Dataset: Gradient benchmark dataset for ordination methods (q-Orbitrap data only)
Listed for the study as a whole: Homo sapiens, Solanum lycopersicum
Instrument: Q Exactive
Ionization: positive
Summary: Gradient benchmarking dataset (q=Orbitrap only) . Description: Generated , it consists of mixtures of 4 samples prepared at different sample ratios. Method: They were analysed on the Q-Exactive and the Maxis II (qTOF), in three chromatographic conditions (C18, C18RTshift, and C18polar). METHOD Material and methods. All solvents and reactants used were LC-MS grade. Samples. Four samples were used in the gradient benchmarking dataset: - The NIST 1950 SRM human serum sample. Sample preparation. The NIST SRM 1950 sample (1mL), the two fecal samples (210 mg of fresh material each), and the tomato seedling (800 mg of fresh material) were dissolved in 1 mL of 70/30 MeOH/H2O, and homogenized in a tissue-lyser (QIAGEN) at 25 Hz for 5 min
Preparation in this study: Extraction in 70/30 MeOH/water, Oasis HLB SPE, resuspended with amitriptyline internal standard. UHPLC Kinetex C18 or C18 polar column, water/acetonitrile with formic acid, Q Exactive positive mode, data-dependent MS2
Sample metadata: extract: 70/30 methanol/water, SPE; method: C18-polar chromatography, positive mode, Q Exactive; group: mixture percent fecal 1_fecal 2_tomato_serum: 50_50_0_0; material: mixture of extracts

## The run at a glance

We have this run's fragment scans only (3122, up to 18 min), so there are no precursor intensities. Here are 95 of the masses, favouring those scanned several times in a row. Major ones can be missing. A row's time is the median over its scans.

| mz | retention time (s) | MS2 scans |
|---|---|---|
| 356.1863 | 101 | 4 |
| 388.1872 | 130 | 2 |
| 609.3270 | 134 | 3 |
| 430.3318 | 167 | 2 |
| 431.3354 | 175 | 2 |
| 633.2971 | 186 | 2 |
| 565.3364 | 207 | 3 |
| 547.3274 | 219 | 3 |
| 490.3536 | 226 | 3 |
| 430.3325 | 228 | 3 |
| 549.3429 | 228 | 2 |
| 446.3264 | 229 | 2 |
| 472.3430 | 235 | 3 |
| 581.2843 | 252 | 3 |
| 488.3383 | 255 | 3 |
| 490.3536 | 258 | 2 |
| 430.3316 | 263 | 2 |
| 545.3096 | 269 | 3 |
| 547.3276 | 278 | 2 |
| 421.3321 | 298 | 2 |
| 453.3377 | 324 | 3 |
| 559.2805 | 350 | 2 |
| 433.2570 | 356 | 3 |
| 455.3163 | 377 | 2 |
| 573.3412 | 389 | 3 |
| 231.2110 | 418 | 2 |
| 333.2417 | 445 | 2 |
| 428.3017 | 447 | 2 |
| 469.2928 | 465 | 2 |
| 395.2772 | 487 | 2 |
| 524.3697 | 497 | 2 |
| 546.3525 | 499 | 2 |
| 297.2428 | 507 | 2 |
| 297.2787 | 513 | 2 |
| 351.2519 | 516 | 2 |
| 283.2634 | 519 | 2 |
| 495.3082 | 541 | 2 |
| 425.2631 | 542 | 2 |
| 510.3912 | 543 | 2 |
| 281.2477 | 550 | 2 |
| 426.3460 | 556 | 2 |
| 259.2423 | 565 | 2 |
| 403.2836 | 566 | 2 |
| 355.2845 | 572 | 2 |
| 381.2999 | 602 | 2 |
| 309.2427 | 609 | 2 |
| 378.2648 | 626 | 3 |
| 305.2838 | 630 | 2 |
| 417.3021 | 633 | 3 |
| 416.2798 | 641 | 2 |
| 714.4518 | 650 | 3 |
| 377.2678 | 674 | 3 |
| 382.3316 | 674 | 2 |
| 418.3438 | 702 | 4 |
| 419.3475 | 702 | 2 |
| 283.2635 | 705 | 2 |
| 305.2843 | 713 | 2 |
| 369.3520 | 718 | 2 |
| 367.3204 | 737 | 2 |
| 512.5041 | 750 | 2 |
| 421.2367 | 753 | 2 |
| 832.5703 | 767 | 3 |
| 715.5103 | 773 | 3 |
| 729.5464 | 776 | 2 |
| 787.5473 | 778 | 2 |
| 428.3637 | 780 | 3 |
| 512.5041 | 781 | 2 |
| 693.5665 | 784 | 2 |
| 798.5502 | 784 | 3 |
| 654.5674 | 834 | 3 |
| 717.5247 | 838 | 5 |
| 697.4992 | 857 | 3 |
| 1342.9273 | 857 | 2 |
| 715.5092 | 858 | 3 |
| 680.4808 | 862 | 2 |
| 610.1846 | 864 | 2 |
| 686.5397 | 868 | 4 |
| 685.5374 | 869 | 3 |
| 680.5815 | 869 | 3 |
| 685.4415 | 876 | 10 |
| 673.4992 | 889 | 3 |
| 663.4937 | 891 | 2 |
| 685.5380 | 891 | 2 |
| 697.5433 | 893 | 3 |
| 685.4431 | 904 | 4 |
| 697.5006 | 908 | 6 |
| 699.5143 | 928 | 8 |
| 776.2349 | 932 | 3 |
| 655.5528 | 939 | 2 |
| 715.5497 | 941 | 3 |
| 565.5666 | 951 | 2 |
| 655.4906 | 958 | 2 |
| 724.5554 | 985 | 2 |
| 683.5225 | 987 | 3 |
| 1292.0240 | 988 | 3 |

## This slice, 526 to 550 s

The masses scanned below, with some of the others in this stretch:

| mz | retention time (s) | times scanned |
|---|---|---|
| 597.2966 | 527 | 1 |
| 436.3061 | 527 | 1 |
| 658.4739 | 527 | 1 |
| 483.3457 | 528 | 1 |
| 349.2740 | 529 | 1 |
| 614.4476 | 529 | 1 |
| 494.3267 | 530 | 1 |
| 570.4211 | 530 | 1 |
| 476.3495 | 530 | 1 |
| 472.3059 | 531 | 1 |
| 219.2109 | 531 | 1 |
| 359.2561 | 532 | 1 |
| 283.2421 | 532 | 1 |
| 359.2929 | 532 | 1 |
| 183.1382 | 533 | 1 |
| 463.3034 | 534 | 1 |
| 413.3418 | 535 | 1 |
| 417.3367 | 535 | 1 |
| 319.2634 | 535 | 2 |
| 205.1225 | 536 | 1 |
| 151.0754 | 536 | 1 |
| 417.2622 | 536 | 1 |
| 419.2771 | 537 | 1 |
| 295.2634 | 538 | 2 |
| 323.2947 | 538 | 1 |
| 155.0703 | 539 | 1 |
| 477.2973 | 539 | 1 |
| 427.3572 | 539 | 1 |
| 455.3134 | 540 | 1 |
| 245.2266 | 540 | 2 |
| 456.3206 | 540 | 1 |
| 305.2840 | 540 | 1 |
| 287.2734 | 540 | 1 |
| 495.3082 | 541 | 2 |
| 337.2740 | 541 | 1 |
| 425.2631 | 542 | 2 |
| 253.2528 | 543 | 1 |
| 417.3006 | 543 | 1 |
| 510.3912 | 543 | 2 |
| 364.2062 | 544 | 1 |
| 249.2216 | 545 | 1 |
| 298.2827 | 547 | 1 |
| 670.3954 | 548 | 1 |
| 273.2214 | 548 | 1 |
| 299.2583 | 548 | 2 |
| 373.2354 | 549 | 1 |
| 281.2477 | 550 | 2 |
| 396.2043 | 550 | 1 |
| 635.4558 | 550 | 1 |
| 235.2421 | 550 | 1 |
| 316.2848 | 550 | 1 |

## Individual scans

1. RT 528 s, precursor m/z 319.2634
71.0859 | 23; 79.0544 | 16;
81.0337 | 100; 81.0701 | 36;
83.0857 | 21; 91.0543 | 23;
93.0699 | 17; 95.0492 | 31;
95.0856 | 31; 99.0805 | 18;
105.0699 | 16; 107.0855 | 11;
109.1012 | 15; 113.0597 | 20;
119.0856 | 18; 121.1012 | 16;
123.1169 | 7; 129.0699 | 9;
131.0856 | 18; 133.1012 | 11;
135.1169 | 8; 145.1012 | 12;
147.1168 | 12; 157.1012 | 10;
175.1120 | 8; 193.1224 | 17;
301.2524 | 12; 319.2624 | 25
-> Composition C21H35O2+; not identified further. Confidence 0.99.
Fragment ions:
- m/z 71.0859 C5H11+
- m/z 79.0544 C6H7+
- m/z 81.0337 C5H5O+
- m/z 81.0701 C6H9+
- m/z 83.0857 C6H11+
- m/z 91.0543 C7H7+
- m/z 93.0699 C7H9+
- m/z 95.0492 C6H7O+
- m/z 95.0856 C7H11+
- m/z 99.0805 C6H11O+
- m/z 105.0699 C8H9+
- m/z 107.0855 C8H11+
- m/z 109.1012 C8H13+
- m/z 113.0597 C6H9O2+
- m/z 119.0856 C9H11+
- m/z 123.1169 C9H15+
- m/z 129.0699 C10H9+
- m/z 131.0856 C10H11+
- m/z 133.1012 C10H13+
- m/z 145.1012 C11H13+
- m/z 147.1168 C11H15+
- m/z 157.1012 C12H13+
- m/z 175.1120 C12H15O+
- m/z 193.1224 C12H17O2+
- m/z 301.2524 C21H33O+ (H2O lost)
- m/z 319.2624 precursor

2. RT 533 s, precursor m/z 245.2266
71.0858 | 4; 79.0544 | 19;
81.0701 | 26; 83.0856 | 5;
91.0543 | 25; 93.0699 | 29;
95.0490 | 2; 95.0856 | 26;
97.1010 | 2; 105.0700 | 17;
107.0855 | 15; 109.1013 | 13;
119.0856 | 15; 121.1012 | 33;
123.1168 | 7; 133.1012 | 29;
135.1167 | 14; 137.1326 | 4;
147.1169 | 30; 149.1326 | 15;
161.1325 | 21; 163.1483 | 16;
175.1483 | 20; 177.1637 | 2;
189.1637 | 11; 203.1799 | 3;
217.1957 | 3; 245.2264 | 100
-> Composition C18H29+; not identified further. Confidence 1.00.
Fragment ions:
- m/z 71.0858 C5H11+
- m/z 79.0544 C6H7+
- m/z 81.0701 C6H9+
- m/z 83.0856 C6H11+
- m/z 91.0543 C7H7+
- m/z 93.0699 C7H9+
- m/z 95.0856 C7H11+
- m/z 97.1010 C7H13+
- m/z 105.0700 C8H9+
- m/z 107.0855 C8H11+
- m/z 109.1013 C8H13+
- m/z 119.0856 C9H11+
- m/z 123.1168 C9H15+
- m/z 133.1012 C10H13+
- m/z 137.1326 C10H17+
- m/z 147.1169 C11H15+ (C7H14 lost)
- m/z 149.1326 C11H17+ (C7H12 lost)
- m/z 161.1325 C12H17+ (C6H12 lost)
- m/z 163.1483 C12H19+ (C6H10 lost)
- m/z 175.1483 C13H19+ (C5H10 lost)
- m/z 177.1637 C13H21+ (C5H8 lost)
- m/z 189.1637 C14H21+ (C4H8 lost)
- m/z 203.1799 C15H23+ (C3H6 lost)
- m/z 217.1957 C16H25+ (C2H4 lost)
- m/z 245.2264 precursor

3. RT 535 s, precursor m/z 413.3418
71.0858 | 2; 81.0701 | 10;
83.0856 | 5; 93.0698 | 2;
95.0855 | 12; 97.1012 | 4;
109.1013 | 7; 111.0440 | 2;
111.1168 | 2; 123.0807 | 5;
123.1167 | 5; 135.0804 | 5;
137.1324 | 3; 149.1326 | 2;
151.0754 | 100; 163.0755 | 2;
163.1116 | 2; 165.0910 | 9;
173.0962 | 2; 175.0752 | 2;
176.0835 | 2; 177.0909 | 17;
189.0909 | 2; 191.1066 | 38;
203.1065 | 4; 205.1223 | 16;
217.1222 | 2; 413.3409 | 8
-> Composition C28H45O2+; not identified further. Confidence 0.99.
Fragment ions:
- m/z 81.0701 C6H9+
- m/z 83.0856 C6H11+
- m/z 95.0855 C7H11+
- m/z 109.1013 C8H13+
- m/z 123.0807 C8H11O+
- m/z 123.1167 C9H15+
- m/z 135.0804 C9H11O+
- m/z 151.0754 C9H11O2+
- m/z 165.0910 C10H13O2+
- m/z 177.0909 C11H13O2+
- m/z 191.1066 C12H15O2+
- m/z 205.1223 C13H17O2+
- m/z 413.3409 precursor

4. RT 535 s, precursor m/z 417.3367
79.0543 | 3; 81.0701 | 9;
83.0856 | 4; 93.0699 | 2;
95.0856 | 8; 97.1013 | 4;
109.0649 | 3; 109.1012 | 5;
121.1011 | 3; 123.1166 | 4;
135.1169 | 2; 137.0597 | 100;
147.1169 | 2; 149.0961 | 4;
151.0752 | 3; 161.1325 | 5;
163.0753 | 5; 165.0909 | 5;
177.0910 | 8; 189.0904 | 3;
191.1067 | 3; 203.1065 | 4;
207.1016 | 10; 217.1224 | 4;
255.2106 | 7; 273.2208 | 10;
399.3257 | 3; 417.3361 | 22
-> Composition C27H45O3+; not identified further. Confidence 0.99.
Fragment ions:
- m/z 81.0701 C6H9+
- m/z 83.0856 C6H11+
- m/z 95.0856 C7H11+
- m/z 109.1012 C8H13+
- m/z 137.0597 C8H9O2+
- m/z 161.1325 C12H17+
- m/z 163.0753 C10H11O2+
- m/z 165.0909 C10H13O2+
- m/z 177.0910 C11H13O2+
- m/z 203.1065 C13H15O2+
- m/z 207.1016 C12H15O3+
- m/z 255.2106 C19H27+
- m/z 273.2208 C19H29O+
- m/z 417.3361 precursor

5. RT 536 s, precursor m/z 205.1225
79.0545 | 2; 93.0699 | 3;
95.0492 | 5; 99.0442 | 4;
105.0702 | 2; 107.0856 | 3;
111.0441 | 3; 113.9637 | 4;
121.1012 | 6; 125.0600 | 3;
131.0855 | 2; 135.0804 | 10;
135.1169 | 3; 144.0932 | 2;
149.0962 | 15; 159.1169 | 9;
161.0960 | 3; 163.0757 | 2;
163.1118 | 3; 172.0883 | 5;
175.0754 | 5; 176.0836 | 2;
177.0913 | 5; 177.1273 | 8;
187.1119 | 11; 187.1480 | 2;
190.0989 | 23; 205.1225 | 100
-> Composition C13H17O2+; not identified further. Confidence 1.00.
Fragment ions:
- m/z 79.0545 C6H7+
- m/z 93.0699 C7H9+
- m/z 95.0492 C6H7O+
- m/z 99.0442 C5H7O2+
- m/z 105.0702 C8H9+
- m/z 107.0856 C8H11+ (C5H6O2 lost)
- m/z 111.0441 C6H7O2+ (C7H10 lost)
- m/z 125.0600 C7H9O2+ (C6H8 lost)
- m/z 131.0855 C10H11+ (C3H6O2 lost)
- m/z 135.0804 C9H11O+ (C4H6O lost)
- m/z 149.0962 C10H13O+ (C3H4O lost)
- m/z 159.1169 C12H15+ (CH2O2 lost)
- m/z 161.0960 C11H13O+ (C2H4O lost)
- m/z 163.0757 C10H11O2+ (C3H6 lost)
- m/z 163.1118 C11H15O+ (C2H2O lost)
- m/z 172.0883 C12H12O+•
- m/z 175.0754 C11H11O2+ (C2H6 lost)
- m/z 177.0913 C11H13O2+ (C2H4 lost)
- m/z 177.1273 C12H17O+ (CO lost)
- m/z 187.1119 C13H15O+ (H2O lost)
- m/z 190.0989 C12H14O2+•
- m/z 205.1225 precursor

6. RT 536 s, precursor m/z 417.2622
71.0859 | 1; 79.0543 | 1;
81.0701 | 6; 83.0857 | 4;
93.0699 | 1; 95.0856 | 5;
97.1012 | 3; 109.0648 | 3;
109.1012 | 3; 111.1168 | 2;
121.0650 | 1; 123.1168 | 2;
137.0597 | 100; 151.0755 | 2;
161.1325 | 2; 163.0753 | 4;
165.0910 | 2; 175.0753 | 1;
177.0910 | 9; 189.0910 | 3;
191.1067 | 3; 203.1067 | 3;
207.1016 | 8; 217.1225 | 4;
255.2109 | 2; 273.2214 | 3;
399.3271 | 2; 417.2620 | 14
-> Formula candidates: C23H38NaO5+ 0.10. Low-mass fragments fit 81.0701 C6H9+.

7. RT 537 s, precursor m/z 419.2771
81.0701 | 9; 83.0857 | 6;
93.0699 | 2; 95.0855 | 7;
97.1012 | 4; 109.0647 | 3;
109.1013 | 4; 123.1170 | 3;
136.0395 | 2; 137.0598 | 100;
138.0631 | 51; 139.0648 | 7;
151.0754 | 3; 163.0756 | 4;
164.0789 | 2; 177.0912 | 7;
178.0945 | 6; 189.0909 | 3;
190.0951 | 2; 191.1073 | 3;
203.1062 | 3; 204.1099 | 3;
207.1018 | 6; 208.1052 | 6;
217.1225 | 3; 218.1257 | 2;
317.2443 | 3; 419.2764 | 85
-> Low-mass fragments fit 137.0598 C8H9O2+, 95.0855 C7H11+, 83.0857 C6H11+, 81.0701 C6H9+.

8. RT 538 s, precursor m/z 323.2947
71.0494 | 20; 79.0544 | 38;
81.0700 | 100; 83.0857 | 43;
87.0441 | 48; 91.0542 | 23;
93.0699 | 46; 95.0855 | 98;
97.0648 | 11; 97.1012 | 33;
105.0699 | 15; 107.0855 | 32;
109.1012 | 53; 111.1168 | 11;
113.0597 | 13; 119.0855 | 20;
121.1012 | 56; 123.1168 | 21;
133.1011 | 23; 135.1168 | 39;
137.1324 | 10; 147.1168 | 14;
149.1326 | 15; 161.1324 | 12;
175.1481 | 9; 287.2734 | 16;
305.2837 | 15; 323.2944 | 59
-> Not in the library, but it fragments like FA 20:2 offset by +14.0157 = +CH2. 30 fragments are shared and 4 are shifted. Ion C21H39O2+, neutral C21H38O2. Suggests one more CH2 (methylated form or homolog). The link is tentative.
Fragment ions:
- m/z 79.0544 C6H7+
- m/z 81.0700 C6H9+
- m/z 83.0857 C6H11+
- m/z 91.0542 C7H7+
- m/z 93.0699 C7H9+
- m/z 95.0855 C7H11+
- m/z 97.0648 C6H9O+
- m/z 97.1012 C7H13+
- m/z 105.0699 C8H9+
- m/z 107.0855 C8H11+
- m/z 109.1012 C8H13+
- m/z 111.1168 C8H15+
- m/z 119.0855 C9H11+
- m/z 123.1168 C9H15+
- m/z 133.1011 C10H13+
- m/z 137.1324 C10H17+
- m/z 147.1168 C11H15+
- m/z 149.1326 C11H17+
- m/z 161.1324 C12H17+
- m/z 175.1481 C13H19+
- m/z 287.2734 C21H35+ (2 H2O lost)
- m/z 305.2837 C21H37O+ (H2O lost)
- m/z 323.2944 precursor

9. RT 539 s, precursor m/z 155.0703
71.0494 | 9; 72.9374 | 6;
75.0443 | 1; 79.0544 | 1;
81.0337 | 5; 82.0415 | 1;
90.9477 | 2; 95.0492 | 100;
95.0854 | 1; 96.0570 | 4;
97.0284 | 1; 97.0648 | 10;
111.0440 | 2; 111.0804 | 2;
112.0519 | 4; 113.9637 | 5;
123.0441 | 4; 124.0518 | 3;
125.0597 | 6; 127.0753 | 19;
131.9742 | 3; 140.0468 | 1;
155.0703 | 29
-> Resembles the [M+H]+ spectrum of 3,4-Dimethoxy-5-hydroxybenzaldehyde (COc1cc(C=O)cc(O)c1OC, m/z 183.0652); the precursor differs by -CO. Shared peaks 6, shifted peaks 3. Formula C8H10O3, [M+H]+. The link is tentative.
Fragment ions:
- m/z 95.0492 C6H7O+ (C2H4O2 lost)
- m/z 97.0284 C5H5O2+ (C3H6O lost)
- m/z 123.0441 C7H7O2+ (CH4O lost)
- m/z 127.0753 C7H11O2+ (CO lost)
- m/z 155.0703 precursor

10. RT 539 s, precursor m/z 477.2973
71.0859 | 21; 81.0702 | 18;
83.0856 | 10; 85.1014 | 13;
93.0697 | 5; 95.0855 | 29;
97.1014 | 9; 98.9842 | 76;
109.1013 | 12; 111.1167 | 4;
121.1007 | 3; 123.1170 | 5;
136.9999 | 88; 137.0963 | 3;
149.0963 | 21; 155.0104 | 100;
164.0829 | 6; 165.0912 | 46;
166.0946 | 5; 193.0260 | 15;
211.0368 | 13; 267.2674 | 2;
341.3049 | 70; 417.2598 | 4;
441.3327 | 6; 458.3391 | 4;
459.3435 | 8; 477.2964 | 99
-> Likely the lipid LPG 18:0 (C24H49O9P, [M+H-2H2O]+). A better scan would help confirm this. Confidence 0.72.
Fragment ions:
- m/z 71.0859 C5H11+
- m/z 81.0702 C6H9+
- m/z 83.0856 C6H11+
- m/z 85.1014 C6H13+
- m/z 93.0697 C7H9+
- m/z 95.0855 C7H11+
- m/z 97.1014 C7H13+
- m/z 98.9842 H4O4P+
- m/z 109.1013 C8H13+
- m/z 123.1170 C9H15+
- m/z 136.9999 C3H6O4P+
- m/z 149.0963 C10H13O+
- m/z 155.0104 C3H8O5P+
- m/z 165.0912 C10H13O2+
- m/z 193.0260 C6H10O5P+
- m/z 211.0368 C6H12O6P+
- m/z 341.3049 C21H41O3+
- m/z 477.2964 precursor

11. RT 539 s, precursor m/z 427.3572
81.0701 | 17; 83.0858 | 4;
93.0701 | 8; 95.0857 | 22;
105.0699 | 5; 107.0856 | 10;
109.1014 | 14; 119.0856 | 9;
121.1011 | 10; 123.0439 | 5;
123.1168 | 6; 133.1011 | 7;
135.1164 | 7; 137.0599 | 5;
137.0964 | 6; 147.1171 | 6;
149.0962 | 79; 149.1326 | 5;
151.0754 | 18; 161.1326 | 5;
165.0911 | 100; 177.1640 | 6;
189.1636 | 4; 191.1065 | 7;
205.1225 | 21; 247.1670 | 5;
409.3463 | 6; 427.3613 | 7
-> Best ion formula, uncertain: C29H47O2+. A better scan would help confirm this. Confidence 0.90.
Fragment ions:
- m/z 81.0701 C6H9+
- m/z 83.0858 C6H11+
- m/z 93.0701 C7H9+
- m/z 95.0857 C7H11+
- m/z 105.0699 C8H9+
- m/z 107.0856 C8H11+
- m/z 109.1014 C8H13+
- m/z 119.0856 C9H11+
- m/z 123.0439 C7H7O2+
- m/z 123.1168 C9H15+
- m/z 133.1011 C10H13+
- m/z 137.0599 C8H9O2+
- m/z 137.0964 C9H13O+
- m/z 147.1171 C11H15+
- m/z 149.0962 C10H13O+
- m/z 149.1326 C11H17+
- m/z 151.0754 C9H11O2+
- m/z 161.1326 C12H17+
- m/z 165.0911 C10H13O2+
- m/z 177.1640 C13H21+
- m/z 189.1636 C14H21+
- m/z 191.1065 C12H15O2+
- m/z 205.1225 C13H17O2+
- m/z 409.3463 C29H45O+ (H2O lost)
- m/z 427.3613 precursor

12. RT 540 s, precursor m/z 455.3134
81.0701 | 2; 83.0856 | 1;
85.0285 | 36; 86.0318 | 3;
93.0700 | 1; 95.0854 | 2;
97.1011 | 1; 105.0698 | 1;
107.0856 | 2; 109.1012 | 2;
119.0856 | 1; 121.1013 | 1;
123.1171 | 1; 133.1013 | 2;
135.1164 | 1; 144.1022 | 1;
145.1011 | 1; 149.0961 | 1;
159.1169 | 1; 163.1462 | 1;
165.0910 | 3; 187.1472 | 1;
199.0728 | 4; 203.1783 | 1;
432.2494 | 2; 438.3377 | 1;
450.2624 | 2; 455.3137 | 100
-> Ion C27H44NaO4+, likely [M+Na]+ of C27H44O4; structure open. Another ion of the same compound would help confirm this. Confidence 0.82.
Fragment ions:
- m/z 81.0701 C6H9+
- m/z 85.0285 C4H5O2+
- m/z 95.0854 C7H11+
- m/z 107.0856 C8H11+
- m/z 109.1012 C8H13+
- m/z 133.1013 C10H13+
- m/z 165.0910 C10H13O2+
- m/z 199.0728 C11H12NaO2+
- m/z 455.3137 precursor

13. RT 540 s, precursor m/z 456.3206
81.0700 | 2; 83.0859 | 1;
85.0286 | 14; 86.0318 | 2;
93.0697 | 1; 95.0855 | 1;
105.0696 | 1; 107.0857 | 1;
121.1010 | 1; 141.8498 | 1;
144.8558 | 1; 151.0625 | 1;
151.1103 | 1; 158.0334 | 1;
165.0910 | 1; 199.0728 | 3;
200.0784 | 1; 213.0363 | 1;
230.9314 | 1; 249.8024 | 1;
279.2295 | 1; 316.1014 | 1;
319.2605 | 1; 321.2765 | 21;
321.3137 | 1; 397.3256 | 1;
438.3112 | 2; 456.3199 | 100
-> Low-mass fragments fit 107.0857 C8H11+, 95.0855 C7H11+, 85.0286 C4H5O2+, 81.0700 C6H9+.

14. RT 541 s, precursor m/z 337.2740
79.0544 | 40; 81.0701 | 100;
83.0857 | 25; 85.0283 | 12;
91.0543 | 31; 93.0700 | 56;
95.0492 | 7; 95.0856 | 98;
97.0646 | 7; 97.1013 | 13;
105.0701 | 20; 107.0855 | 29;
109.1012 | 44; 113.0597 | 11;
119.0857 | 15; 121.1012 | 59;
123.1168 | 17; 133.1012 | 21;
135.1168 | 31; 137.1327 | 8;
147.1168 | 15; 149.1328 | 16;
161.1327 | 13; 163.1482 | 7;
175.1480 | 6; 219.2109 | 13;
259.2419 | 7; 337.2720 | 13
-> Ion C21H37O3+, likely [M+H-H2O]+ of C21H38O4; structure open. Confidence 0.86.
Fragment ions:
- m/z 79.0544 C6H7+
- m/z 81.0701 C6H9+
- m/z 83.0857 C6H11+
- m/z 85.0283 C4H5O2+
- m/z 91.0543 C7H7+
- m/z 93.0700 C7H9+
- m/z 95.0492 C6H7O+
- m/z 95.0856 C7H11+
- m/z 97.0646 C6H9O+
- m/z 97.1013 C7H13+
- m/z 105.0701 C8H9+
- m/z 107.0855 C8H11+
- m/z 109.1012 C8H13+
- m/z 113.0597 C6H9O2+
- m/z 119.0857 C9H11+
- m/z 123.1168 C9H15+
- m/z 133.1012 C10H13+
- m/z 137.1327 C10H17+
- m/z 147.1168 C11H15+
- m/z 149.1328 C11H17+
- m/z 161.1327 C12H17+
- m/z 163.1482 C12H19+
- m/z 175.1480 C13H19+
- m/z 219.2109 C16H27+
- m/z 259.2419 C19H31+ (C2H6O3 lost)
- m/z 337.2720 precursor

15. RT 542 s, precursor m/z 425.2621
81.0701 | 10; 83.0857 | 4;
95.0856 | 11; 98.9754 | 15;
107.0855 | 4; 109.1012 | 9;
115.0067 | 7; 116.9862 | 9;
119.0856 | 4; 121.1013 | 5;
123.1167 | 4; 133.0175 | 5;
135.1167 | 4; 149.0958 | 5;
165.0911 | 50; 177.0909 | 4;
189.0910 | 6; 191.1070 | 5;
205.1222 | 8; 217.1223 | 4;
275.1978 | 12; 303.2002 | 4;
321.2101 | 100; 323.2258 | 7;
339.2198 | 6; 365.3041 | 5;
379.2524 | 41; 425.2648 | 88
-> Low-mass fragments fit 165.0911 C10H13O2+, 149.0958 C10H13O+, 109.1012 C8H13+, 95.0856 C7H11+, 81.0701 C6H9+.

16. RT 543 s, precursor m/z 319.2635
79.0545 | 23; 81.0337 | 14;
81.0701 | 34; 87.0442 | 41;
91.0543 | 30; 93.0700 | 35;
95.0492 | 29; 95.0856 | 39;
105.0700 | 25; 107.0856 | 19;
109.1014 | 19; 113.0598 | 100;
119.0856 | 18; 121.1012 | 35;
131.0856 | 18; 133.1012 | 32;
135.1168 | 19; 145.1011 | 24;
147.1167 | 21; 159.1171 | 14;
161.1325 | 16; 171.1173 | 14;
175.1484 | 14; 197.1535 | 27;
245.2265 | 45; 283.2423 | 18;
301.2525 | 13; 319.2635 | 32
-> Composition C21H35O2+; not identified further. Confidence 1.00.
Fragment ions:
- m/z 79.0545 C6H7+
- m/z 81.0337 C5H5O+
- m/z 81.0701 C6H9+
- m/z 87.0442 C4H7O2+
- m/z 91.0543 C7H7+
- m/z 93.0700 C7H9+
- m/z 95.0492 C6H7O+
- m/z 95.0856 C7H11+
- m/z 105.0700 C8H9+
- m/z 107.0856 C8H11+
- m/z 109.1014 C8H13+
- m/z 113.0598 C6H9O2+
- m/z 119.0856 C9H11+
- m/z 131.0856 C10H11+
- m/z 133.1012 C10H13+
- m/z 145.1011 C11H13+
- m/z 147.1167 C11H15+
- m/z 159.1171 C12H15+
- m/z 161.1325 C12H17+
- m/z 171.1173 C13H15+
- m/z 175.1484 C13H19+
- m/z 197.1535 C12H21O2+
- m/z 245.2265 C18H29+ (C3H6O2 lost)
- m/z 283.2423 C21H31+ (2 H2O lost)
- m/z 301.2525 C21H33O+ (H2O lost)
- m/z 319.2635 precursor

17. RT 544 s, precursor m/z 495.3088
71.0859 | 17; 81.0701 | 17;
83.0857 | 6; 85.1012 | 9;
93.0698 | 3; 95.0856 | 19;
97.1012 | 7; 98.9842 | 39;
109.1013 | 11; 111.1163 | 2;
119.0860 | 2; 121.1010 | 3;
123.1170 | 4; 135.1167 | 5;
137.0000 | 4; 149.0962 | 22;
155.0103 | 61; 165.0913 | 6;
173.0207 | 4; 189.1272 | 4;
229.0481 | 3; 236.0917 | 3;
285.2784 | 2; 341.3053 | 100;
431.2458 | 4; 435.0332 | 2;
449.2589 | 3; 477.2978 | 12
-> Elutes with scan 10, and the two masses fit one molecule, C24H49O9P, as [M+H-2H2O]+ there and [M+H-H2O]+ here. The ion is then C24H48O8P+.
Fragment ions:
- m/z 71.0859 C5H11+
- m/z 81.0701 C6H9+
- m/z 83.0857 C6H11+
- m/z 85.1012 C6H13+
- m/z 95.0856 C7H11+
- m/z 97.1012 C7H13+
- m/z 98.9842 H4O4P+
- m/z 109.1013 C8H13+
- m/z 137.0000 C3H6O4P+
- m/z 149.0962 C10H13O+
- m/z 155.0103 C3H8O5P+
- m/z 165.0913 C10H13O2+
- m/z 341.3053 C21H41O3+
- m/z 477.2978 C24H46O7P+ (H2O lost)

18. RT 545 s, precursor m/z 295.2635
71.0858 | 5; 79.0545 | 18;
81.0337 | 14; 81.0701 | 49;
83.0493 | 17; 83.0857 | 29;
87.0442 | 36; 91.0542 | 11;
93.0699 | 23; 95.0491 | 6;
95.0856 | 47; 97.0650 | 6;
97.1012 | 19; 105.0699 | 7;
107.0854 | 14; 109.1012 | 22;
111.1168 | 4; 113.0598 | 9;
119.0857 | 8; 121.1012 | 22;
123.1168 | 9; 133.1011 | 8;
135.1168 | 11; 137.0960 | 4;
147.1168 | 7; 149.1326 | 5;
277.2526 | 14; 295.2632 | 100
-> Composition C19H35O2+; not identified further. Confidence 0.99.
Fragment ions:
- m/z 71.0858 C5H11+
- m/z 79.0545 C6H7+
- m/z 81.0337 C5H5O+
- m/z 81.0701 C6H9+
- m/z 83.0493 C5H7O+
- m/z 83.0857 C6H11+
- m/z 87.0442 C4H7O2+
- m/z 91.0542 C7H7+
- m/z 93.0699 C7H9+
- m/z 95.0491 C6H7O+
- m/z 95.0856 C7H11+
- m/z 97.0650 C6H9O+
- m/z 97.1012 C7H13+
- m/z 105.0699 C8H9+
- m/z 107.0854 C8H11+
- m/z 109.1012 C8H13+
- m/z 111.1168 C8H15+
- m/z 113.0598 C6H9O2+
- m/z 119.0857 C9H11+
- m/z 123.1168 C9H15+
- m/z 133.1011 C10H13+
- m/z 137.0960 C9H13O+
- m/z 147.1168 C11H15+
- m/z 149.1326 C11H17+
- m/z 277.2526 C19H33O+ (H2O lost)
- m/z 295.2632 precursor

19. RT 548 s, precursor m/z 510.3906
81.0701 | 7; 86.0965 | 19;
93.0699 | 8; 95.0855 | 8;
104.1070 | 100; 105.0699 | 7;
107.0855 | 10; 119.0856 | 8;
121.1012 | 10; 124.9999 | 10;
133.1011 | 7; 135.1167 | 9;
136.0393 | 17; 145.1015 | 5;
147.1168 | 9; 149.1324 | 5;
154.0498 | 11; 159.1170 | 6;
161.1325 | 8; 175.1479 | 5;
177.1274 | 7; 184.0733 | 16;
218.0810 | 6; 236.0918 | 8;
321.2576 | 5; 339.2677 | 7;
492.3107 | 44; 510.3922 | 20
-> Low-mass fragments fit 161.1325 C12H17+, 159.1170 C12H15+, 154.0498 C7H8NO3+, 149.1324 C11H17+, 147.1168 C11H15+, 133.1011 C10H13+, 119.0856 C9H11+, 107.0855 C8H11+, 105.0699 C8H9+, 104.1070 C5H14NO+, 95.0855 C7H11+, 93.0699 C7H9+, 86.0965 C5H12N+, 81.0701 C6H9+. Often a marker: 104.1070 (choline); isomers are possible.

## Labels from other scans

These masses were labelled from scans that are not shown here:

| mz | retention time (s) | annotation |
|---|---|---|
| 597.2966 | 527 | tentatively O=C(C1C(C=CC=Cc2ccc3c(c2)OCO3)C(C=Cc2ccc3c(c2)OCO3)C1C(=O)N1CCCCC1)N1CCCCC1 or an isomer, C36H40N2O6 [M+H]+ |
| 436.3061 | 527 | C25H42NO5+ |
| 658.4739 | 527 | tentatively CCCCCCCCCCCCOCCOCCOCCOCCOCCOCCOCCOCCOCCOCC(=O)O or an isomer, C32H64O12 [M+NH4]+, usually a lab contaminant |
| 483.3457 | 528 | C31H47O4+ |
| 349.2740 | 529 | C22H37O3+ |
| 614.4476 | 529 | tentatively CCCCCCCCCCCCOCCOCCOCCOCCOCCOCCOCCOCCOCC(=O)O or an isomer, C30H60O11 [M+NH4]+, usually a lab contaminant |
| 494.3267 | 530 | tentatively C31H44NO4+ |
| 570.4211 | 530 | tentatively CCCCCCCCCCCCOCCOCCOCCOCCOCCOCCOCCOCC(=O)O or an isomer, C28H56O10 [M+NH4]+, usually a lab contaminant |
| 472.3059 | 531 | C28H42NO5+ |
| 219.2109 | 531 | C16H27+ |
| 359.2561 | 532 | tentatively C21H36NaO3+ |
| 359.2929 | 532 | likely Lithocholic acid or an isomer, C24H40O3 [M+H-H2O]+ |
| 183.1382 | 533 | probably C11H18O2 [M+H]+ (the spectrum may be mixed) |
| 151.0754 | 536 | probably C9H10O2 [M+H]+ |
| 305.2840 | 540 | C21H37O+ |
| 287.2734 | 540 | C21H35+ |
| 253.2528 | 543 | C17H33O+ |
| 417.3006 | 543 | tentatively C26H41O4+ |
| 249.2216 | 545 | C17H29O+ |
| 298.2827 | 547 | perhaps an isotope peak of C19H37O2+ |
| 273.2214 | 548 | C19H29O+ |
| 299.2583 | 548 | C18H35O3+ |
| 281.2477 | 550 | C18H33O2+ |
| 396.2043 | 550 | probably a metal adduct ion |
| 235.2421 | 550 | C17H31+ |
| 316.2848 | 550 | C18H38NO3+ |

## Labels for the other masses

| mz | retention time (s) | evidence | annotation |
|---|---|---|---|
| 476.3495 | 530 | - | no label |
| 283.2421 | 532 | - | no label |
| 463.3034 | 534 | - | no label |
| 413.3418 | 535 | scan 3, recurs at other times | C28H45O2+ (perhaps background, or a peak's tail) |
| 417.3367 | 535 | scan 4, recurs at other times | C27H45O3+ (perhaps background, or a peak's tail) |
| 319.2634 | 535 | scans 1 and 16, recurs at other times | C21H35O2+ (perhaps background, or a peak's tail) |
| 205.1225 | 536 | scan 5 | C13H17O2+ |
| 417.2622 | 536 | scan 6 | no label |
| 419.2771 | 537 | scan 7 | no label |
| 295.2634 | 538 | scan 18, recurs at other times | C19H35O2+ (perhaps background, or a peak's tail) |
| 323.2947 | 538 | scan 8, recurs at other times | C21H39O2+ (perhaps background, or a peak's tail) |
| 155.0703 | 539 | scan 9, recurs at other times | probably C8H10O3 [M+H]+ (perhaps background, or a peak's tail) |
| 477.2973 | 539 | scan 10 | likely LPG 18:0, C24H49O9P [M+H-2H2O]+ |
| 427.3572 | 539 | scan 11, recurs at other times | tentatively C29H47O2+ (perhaps background, or a peak's tail) |
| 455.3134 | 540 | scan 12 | probably C27H44O4 [M+Na]+ |
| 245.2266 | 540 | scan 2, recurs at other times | C18H29+ (perhaps background, or a peak's tail) |
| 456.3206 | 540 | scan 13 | no label |
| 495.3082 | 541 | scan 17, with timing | probably [M+H-H2O]+ of the molecule that gives 477.2973 (likely LPG 18:0) |
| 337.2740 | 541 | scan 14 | probably C21H38O4 [M+H-H2O]+ |
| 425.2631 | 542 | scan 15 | no label |
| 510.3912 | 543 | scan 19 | no label |
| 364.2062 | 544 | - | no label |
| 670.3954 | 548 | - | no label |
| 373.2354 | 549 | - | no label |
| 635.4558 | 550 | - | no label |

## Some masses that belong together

- At 539 s, 2 masses probably come from one molecule, likely LPG 18:0 (C24H49O9P): 477.2973 [M+H-2H2O]+ and 495.3082 [M+H-H2O]+.